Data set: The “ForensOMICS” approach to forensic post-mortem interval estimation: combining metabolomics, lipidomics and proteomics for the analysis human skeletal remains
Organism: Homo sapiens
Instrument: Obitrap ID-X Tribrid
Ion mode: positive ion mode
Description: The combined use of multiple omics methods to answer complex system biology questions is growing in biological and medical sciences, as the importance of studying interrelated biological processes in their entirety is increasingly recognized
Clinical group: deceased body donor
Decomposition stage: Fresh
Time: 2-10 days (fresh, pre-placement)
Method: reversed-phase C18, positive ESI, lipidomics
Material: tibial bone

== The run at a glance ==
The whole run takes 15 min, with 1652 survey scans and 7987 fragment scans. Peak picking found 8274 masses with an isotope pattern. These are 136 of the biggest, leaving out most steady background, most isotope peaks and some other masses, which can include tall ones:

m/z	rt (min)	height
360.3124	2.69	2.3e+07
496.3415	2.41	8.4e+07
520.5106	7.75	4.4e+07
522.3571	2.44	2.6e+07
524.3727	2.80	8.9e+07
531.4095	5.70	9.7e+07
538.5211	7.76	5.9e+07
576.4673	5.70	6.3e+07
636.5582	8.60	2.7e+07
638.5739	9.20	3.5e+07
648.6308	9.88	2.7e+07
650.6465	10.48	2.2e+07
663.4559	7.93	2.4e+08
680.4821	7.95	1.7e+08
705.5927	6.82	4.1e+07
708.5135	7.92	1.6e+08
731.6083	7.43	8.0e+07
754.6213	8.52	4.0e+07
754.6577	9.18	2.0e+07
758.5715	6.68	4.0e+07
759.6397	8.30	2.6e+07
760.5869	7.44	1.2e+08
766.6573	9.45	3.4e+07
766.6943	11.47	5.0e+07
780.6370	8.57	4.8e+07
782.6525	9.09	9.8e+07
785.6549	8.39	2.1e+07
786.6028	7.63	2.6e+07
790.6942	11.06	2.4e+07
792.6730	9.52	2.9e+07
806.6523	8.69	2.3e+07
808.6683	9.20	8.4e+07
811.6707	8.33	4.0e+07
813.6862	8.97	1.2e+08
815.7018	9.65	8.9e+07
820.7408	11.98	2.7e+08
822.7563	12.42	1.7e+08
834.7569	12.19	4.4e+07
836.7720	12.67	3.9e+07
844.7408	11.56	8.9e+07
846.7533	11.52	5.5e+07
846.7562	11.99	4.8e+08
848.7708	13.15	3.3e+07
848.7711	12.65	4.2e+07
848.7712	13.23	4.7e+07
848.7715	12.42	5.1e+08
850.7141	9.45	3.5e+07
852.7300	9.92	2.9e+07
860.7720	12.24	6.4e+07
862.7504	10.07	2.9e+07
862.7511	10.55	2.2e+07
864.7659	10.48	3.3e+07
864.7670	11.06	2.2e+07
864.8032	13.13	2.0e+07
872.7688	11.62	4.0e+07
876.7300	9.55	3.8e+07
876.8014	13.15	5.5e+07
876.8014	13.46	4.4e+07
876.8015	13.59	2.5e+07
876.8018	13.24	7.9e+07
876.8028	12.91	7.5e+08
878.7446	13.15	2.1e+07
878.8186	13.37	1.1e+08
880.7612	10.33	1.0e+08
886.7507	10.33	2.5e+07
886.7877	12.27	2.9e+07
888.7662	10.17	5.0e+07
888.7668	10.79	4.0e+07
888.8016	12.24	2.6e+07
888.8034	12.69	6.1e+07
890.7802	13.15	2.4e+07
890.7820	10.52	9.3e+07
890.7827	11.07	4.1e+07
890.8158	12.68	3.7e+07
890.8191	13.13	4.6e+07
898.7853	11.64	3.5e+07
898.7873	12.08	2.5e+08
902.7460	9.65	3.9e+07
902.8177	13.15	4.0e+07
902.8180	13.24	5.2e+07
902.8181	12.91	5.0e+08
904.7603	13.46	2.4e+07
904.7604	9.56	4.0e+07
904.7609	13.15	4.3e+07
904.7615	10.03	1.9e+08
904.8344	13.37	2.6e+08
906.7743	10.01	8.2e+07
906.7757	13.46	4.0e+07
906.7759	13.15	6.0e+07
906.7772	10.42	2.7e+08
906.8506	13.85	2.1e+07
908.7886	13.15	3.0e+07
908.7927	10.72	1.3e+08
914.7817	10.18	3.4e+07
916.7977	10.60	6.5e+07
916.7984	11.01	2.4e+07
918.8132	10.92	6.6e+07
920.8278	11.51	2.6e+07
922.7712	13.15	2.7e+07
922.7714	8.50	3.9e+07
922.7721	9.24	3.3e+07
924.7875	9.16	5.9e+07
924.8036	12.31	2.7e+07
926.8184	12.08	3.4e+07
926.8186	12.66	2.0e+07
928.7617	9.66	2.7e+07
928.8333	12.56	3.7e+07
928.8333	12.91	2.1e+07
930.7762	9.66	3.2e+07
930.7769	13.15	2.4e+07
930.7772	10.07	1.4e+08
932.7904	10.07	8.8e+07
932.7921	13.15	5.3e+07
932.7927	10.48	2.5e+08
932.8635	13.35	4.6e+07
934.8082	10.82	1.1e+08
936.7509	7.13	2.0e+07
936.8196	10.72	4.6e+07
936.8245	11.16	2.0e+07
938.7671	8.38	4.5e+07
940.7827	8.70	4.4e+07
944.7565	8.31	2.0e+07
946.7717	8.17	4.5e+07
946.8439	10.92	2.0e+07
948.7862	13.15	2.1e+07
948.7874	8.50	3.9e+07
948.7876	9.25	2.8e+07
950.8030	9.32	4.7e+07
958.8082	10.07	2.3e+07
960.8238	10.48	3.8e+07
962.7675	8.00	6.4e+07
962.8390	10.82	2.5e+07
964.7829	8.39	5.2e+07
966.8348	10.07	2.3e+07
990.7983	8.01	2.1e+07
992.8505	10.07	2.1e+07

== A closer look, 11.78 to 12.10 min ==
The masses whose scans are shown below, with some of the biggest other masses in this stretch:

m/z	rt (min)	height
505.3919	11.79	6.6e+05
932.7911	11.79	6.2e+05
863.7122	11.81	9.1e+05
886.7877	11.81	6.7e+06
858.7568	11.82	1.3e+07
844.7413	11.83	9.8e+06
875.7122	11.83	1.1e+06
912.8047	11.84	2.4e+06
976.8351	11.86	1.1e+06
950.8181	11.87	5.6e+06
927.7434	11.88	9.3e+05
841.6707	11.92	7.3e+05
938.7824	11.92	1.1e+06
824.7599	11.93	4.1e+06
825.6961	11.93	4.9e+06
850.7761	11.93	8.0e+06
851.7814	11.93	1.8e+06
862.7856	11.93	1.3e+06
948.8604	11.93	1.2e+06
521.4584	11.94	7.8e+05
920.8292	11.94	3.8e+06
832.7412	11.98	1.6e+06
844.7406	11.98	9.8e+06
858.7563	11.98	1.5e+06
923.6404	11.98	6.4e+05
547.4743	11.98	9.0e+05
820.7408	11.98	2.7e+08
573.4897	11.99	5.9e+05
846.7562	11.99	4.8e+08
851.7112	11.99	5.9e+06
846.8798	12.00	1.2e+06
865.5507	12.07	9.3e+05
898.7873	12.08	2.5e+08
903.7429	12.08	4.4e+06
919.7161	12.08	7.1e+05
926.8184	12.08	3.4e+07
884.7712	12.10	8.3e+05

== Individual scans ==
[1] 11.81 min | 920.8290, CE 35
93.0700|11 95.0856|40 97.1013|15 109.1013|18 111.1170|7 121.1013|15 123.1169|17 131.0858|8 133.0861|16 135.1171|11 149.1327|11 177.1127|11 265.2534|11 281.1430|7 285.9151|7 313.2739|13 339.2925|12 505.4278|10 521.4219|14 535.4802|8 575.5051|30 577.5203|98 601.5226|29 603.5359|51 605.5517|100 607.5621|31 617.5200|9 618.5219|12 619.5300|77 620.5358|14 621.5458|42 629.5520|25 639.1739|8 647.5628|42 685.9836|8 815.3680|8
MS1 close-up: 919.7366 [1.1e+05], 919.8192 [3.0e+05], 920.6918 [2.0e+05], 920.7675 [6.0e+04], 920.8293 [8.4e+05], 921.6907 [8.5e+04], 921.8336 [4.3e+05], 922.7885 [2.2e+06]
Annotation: Ion formula probably C57H110NO7+.
Peak assignments: 93.0700 C7H9+ | 95.0856 C7H11+ | 97.1013 C7H13+ | 109.1013 C8H13+ | 111.1170 C8H15+ | 123.1169 C9H15+ | 131.0858 C10H11+ | 149.1327 C11H17+ | 265.2534 C18H33O+ | 313.2739 C19H37O3+ | 339.2925 C24H37N+• | 521.4219 C32H57O5+ | 575.5051 C37H67O4+ | 577.5203 C37H69O4+ | 603.5359 C39H71O4+ | 605.5517 C39H73O4+ | 618.5219 C39H70O5+• | 619.5300 C39H71O5+ | 621.5458 C39H73O5+ | 647.5628 C41H75O5+

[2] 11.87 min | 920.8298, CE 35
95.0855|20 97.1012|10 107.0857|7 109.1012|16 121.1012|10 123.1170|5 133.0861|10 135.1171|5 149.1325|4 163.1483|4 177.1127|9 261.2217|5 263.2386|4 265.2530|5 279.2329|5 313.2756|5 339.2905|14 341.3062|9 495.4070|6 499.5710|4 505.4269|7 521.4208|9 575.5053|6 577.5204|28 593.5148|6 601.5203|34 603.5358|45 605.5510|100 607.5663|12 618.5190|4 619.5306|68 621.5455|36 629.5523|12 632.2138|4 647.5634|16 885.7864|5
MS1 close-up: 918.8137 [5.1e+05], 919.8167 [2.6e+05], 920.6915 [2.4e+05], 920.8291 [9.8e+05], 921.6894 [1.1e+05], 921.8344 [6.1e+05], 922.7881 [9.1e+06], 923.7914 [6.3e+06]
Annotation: Composition C57H110NO7+; not identified further. Likely class: Glycerolipids. This scan alone may not settle the call.
Peak assignments: 95.0855 C7H11+ | 97.1012 C7H13+ | 107.0857 C8H11+ | 109.1012 C8H13+ | 123.1170 C9H15+ | 149.1325 C11H17+ | 163.1483 C12H19+ | 261.2217 C18H29O+ | 265.2530 C18H33O+ | 279.2329 C18H31O2+ | 339.2905 C21H39O3+ | 341.3062 C21H41O3+ | 505.4269 C32H57O4+ | 521.4208 C32H57O5+ | 575.5053 C37H67O4+ | 577.5204 C37H69O4+ | 593.5148 C37H69O5+ | 603.5358 C39H71O4+ | 605.5510 C39H73O4+ | 607.5663 C39H75O4+ | 619.5306 C39H71O5+ | 621.5455 C39H73O5+ | 647.5634 C41H75O5+

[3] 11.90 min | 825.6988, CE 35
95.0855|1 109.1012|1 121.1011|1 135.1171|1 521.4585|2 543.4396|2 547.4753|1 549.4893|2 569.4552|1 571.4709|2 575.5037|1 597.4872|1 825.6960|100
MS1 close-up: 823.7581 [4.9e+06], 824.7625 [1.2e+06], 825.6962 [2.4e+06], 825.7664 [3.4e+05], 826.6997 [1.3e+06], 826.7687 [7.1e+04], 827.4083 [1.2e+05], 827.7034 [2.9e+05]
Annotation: C51H94NaO6+; most likely C51H94O6 as [M+Na]+. No structure assigned. Likely class: Glycerolipids.
Peak assignments: 95.0855 C7H11+ | 109.1012 C8H13+ | 521.4585 C33H61O4+ | 549.4893 C35H65O4+ | 569.4552 C35H62NaO4+ | 597.4872 C37H66NaO4+ | 825.6960 precursor

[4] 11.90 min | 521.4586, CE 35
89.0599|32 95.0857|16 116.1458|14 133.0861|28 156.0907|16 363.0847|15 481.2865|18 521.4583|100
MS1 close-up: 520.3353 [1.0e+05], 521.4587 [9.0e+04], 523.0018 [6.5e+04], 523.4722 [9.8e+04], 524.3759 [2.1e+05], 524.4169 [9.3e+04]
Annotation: Appears at about the same time as scan 3, which has this ion among its fragments, so it may be a piece broken off in the ion source. Going by this scan only: Ion formula probably C33H61O4+. This scan alone may not settle the call.
Peak assignments: 95.0857 C7H11+ | 521.4583 precursor

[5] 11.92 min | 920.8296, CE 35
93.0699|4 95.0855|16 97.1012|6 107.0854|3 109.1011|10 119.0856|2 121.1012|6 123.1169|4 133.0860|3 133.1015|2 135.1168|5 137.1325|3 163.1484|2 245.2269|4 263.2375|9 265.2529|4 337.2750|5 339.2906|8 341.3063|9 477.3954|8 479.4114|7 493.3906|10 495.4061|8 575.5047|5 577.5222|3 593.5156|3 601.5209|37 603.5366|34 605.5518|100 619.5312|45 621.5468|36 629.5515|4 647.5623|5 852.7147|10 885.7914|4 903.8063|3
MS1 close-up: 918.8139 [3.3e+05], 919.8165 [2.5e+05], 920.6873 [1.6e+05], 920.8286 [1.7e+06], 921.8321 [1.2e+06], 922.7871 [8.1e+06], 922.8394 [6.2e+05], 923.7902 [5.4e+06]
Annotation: Ion formula probably C57H110NO7+.
Peak assignments: 95.0855 C7H11+ | 97.1012 C7H13+ | 109.1011 C8H13+ | 245.2269 C18H29+ | 263.2375 C18H31O+ | 337.2750 C21H37O3+ | 339.2906 C21H39O3+ | 341.3063 C21H41O3+ | 477.3954 C30H53O4+ | 479.4114 C30H55O4+ | 493.3906 C30H53O5+ | 495.4061 C30H55O5+ | 575.5047 C37H67O4+ | 603.5366 C39H71O4+ | 605.5518 C39H73O4+ | 619.5312 C39H71O5+ | 621.5468 C39H73O5+ | 647.5623 C41H75O5+

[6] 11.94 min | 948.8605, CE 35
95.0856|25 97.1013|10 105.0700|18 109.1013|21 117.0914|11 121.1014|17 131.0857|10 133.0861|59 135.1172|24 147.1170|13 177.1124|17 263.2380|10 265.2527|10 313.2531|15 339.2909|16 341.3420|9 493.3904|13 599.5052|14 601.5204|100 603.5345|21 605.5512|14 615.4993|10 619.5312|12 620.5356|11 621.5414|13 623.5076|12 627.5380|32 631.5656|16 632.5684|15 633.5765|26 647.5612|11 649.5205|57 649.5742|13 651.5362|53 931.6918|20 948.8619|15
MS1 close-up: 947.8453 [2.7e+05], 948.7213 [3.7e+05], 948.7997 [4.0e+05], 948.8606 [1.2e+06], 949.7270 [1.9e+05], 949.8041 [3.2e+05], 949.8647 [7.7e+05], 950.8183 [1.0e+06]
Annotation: Small ions: 147.1170 C11H15+, 133.0861 C6H13O3+, 131.0857 C10H11+, 117.0914 C6H13O2+, 109.1013 C8H13+, 105.0700 C8H9+, 97.1013 C7H13+, 95.0856 C7H11+. Often a marker: 133.0861 (polyethylene glycol unit); isomers are possible. No confident formula. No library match.

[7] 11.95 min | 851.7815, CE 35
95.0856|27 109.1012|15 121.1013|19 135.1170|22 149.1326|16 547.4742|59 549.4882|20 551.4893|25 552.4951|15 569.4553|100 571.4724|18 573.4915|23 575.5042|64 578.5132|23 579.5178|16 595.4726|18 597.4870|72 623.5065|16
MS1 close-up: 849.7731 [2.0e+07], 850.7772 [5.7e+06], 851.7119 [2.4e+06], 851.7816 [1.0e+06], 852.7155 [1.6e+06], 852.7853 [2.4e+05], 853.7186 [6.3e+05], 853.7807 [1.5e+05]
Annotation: Ion formula probably C52H103N2O6+. Another ion of the same compound would help confirm this. The spectrum may be mixed.

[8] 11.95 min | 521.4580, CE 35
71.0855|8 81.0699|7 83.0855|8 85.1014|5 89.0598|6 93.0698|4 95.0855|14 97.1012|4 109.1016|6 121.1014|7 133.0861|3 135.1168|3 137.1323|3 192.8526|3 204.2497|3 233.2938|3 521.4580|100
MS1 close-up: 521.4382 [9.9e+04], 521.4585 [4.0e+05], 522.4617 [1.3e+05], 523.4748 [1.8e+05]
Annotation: Comes out with scan 3, whose fragments include this mass, so it may be a piece broken off in the ion source. From this scan alone: Composition C33H61O4+; not identified further.
Peak assignments: 71.0855 C5H11+ | 81.0699 C6H9+ | 83.0855 C6H11+ | 85.1014 C6H13+ | 93.0698 C7H9+ | 95.0855 C7H11+ | 97.1012 C7H13+ | 109.1016 C8H13+ | 137.1323 C10H17+ | 521.4580 precursor

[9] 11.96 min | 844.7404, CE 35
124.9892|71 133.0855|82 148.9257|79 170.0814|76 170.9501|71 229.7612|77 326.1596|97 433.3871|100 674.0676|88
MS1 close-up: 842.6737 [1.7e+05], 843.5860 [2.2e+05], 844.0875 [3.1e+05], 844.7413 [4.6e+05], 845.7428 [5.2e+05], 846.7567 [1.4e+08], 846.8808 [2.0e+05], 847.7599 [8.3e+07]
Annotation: Ion formula probably C53H98NO6+. Much of the strong signal is not assigned to this ion.

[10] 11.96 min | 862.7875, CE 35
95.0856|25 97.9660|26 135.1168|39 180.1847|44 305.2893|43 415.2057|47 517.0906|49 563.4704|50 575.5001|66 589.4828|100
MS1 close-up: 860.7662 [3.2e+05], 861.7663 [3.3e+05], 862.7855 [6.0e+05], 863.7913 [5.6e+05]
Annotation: Ion formula probably C54H104NO6+. Much of the strong signal is not assigned to this ion.

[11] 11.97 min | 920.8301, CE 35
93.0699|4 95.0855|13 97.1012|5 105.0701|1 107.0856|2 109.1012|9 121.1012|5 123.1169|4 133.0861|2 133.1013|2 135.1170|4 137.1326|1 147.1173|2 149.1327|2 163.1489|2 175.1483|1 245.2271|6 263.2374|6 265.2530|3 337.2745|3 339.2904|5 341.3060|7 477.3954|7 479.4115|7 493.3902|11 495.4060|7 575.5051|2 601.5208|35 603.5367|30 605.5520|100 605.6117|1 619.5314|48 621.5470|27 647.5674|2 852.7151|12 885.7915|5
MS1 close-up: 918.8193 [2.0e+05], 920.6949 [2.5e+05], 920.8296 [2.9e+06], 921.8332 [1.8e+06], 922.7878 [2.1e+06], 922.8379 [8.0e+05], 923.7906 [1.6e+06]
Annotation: Composition C57H110NO7+; not identified further. Likely class: Glycerolipids.
Peak assignments: 93.0699 C7H9+ | 95.0855 C7H11+ | 97.1012 C7H13+ | 109.1012 C8H13+ | 245.2271 C18H29+ | 263.2374 C18H31O+ | 339.2904 C21H39O3+ | 341.3060 C21H41O3+ | 477.3954 C30H53O4+ | 479.4115 C30H55O4+ | 493.3902 C30H53O5+ | 495.4060 C30H55O5+ | 603.5367 C39H71O4+ | 605.5520 C39H73O4+ | 619.5314 C39H71O5+ | 621.5470 C39H73O5+ | 885.7915 C57H105O6+

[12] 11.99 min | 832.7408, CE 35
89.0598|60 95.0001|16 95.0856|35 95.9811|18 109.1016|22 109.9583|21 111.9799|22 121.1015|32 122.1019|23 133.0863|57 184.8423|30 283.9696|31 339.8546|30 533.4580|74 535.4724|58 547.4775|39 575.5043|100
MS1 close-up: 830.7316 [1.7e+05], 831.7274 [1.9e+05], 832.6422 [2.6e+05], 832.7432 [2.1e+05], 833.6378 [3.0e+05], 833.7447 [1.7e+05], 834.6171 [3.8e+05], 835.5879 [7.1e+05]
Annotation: C52H98NO6+; most likely C52H94O6 as [M+NH4]+. No structure assigned. Likely class: Glycerolipids.
Peak assignments: 95.0856 C7H11+ | 109.1016 C8H13+ | 111.9799 C4O4+• | 533.4580 C34H61O4+ | 535.4724 C34H63O4+ | 575.5043 C37H67O4+

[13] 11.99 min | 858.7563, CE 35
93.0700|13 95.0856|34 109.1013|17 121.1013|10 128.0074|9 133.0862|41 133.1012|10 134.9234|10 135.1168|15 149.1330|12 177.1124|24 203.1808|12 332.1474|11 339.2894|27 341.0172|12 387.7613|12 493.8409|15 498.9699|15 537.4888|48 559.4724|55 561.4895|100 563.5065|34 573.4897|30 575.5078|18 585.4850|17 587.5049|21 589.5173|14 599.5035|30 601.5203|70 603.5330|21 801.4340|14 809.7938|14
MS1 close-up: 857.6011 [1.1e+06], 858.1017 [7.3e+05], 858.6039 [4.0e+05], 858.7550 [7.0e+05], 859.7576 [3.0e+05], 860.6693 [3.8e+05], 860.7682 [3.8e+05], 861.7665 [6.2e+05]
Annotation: [M+NH4]+ of TG 51:4, C54H96O6 (rule-based lipid annotation).
Peak assignments: 93.0700 C7H9+ | 95.0856 C7H11+ | 109.1013 C8H13+ | 133.1012 C10H13+ | 149.1330 C11H17+ | 339.2894 C21H39O3+ | 537.4888 C34H65O4+ | 559.4724 C36H63O4+ | 561.4895 C36H65O4+ | 573.4897 C37H65O4+ | 587.5049 C38H67O4+ | 589.5173 C38H69O4+ | 599.5035 C39H67O4+ | 601.5203 C39H69O4+ | 603.5330 C39H71O4+

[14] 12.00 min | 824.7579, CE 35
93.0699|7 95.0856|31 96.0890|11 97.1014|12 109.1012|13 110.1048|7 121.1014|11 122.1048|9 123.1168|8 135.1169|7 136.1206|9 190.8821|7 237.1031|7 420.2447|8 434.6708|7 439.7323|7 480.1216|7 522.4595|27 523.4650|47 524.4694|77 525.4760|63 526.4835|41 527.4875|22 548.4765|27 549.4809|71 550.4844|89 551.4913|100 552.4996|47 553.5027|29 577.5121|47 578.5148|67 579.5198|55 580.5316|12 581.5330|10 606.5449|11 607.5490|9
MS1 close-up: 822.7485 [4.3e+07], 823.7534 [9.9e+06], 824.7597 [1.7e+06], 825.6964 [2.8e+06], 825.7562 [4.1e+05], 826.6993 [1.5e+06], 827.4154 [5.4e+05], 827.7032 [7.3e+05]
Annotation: Small ions: 123.1168 C9H15+, 109.1012 C8H13+, 97.1014 C7H13+, 95.0856 C7H11+, 93.0699 C7H9+. No confident formula. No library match.

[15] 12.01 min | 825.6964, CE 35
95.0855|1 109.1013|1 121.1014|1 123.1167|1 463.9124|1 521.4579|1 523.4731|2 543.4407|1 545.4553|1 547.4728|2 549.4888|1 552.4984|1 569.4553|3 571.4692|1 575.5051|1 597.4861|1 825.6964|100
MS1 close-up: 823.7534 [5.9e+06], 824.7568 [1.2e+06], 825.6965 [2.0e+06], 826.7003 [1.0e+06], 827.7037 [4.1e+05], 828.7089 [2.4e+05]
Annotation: C51H94NaO6+; most likely C51H94O6 as [M+Na]+. No structure assigned.
Peak assignments: 95.0855 C7H11+ | 109.1013 C8H13+ | 123.1167 C9H15+ | 521.4579 C33H61O4+ | 523.4731 C33H63O4+ | 547.4728 C35H63O4+ | 549.4888 C35H65O4+ | 569.4553 C35H62NaO4+ | 571.4692 C35H64NaO4+ | 575.5051 C37H67O4+ | 597.4861 C37H66NaO4+ | 825.6964 precursor

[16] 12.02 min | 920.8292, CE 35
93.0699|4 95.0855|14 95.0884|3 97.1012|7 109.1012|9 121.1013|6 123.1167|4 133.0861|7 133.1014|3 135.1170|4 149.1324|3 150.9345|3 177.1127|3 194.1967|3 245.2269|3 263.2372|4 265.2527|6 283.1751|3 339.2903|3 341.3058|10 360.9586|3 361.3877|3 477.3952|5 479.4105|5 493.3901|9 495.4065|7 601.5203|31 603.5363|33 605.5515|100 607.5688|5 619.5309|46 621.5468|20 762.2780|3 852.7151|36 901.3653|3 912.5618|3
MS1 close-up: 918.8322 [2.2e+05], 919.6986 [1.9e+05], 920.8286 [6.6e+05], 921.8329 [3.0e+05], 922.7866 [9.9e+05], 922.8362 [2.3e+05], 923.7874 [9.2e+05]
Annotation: Ion formula probably C57H110NO7+.
Peak assignments: 93.0699 C7H9+ | 95.0855 C7H11+ | 97.1012 C7H13+ | 109.1012 C8H13+ | 123.1167 C9H15+ | 263.2372 C18H31O+ | 265.2527 C18H33O+ | 341.3058 C21H41O3+ | 477.3952 C30H53O4+ | 479.4105 C30H55O4+ | 493.3901 C30H53O5+ | 495.4065 C30H55O5+ | 603.5363 C39H71O4+ | 605.5515 C39H73O4+ | 607.5688 C39H75O4+ | 619.5309 C39H71O5+ | 621.5468 C39H73O5+

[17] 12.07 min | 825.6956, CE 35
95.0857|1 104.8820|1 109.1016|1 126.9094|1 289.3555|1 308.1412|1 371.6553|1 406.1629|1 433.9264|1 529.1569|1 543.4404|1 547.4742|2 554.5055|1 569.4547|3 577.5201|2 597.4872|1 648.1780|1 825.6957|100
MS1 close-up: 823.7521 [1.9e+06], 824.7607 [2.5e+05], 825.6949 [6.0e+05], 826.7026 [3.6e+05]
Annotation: Ion formula probably C51H94NaO6+.
Peak assignments: 95.0857 C7H11+ | 109.1016 C8H13+ | 547.4742 C35H63O4+ | 569.4547 C35H62NaO4+ | 577.5201 C37H69O4+ | 597.4872 C37H66NaO4+ | 825.6957 precursor

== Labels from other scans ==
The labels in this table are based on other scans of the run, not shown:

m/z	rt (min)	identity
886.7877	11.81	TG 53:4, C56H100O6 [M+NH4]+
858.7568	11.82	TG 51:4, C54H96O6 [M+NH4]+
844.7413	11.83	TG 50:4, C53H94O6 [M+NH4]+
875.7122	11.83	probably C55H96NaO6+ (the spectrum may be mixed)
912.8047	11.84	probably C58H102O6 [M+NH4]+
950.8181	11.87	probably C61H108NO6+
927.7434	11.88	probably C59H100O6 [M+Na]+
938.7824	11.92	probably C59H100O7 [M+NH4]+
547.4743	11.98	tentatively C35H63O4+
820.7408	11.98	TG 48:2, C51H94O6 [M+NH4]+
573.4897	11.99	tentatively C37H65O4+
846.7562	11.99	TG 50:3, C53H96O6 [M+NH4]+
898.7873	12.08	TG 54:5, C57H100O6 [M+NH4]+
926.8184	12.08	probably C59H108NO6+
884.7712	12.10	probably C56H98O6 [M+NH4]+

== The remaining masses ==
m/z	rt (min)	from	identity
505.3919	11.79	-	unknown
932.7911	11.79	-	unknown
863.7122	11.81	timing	probably [M+Na]+ of the molecule that gives 858.7568 (TG 51:4)
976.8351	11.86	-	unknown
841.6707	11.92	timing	probably [M+K]+ of the molecule that gives 825.6961 (C51H94O6)
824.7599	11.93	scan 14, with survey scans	probably an isotope peak of 820.7408
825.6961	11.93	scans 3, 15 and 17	probably C51H94O6 [M+Na]+
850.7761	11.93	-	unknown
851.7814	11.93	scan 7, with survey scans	probably an isotope peak of 850.7761, and not the ion that its scan alone suggests
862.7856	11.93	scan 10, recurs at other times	tentatively C54H104NO6+ (the spectrum may be mixed) (perhaps background, or a peak's tail)
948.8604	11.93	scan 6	unknown
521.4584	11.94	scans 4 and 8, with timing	C33H61O4+, probably an in-source fragment of the molecule that gives 825.6961 (C51H94O6)
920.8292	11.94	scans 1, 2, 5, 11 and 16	tentatively C57H110NO7+
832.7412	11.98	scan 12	probably C52H94O6 [M+NH4]+
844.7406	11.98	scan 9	tentatively C53H98NO6+ (the spectrum may be mixed)
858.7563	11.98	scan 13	TG 51:4, C54H96O6 [M+NH4]+
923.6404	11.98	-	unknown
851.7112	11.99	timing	probably [M+Na]+ of the molecule that gives 846.7562 (TG 50:3)
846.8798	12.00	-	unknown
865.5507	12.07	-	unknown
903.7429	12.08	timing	probably [M+Na]+ of the molecule that gives 898.7873 (TG 54:5)
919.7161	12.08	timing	probably [M+K]+ of the molecule that gives 898.7873 (TG 54:5)

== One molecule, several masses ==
- At 11.82 min, 2 masses probably come from one molecule, TG 51:4 (C54H96O6): 858.7568 [M+NH4]+ and 863.7122 [M+Na]+.
- At 11.93 min, 3 masses probably come from one molecule, C51H94O6: 825.6961 [M+Na]+, 841.6707 [M+K]+ and 521.4584 fragment.
- At 11.99 min, 2 masses probably come from one molecule, TG 50:3 (C53H96O6): 846.7562 [M+NH4]+ and 851.7112 [M+Na]+.
- At 12.08 min, 3 masses probably come from one molecule, TG 54:5 (C57H100O6): 898.7873 [M+NH4]+, 903.7429 [M+Na]+ and 919.7161 [M+K]+.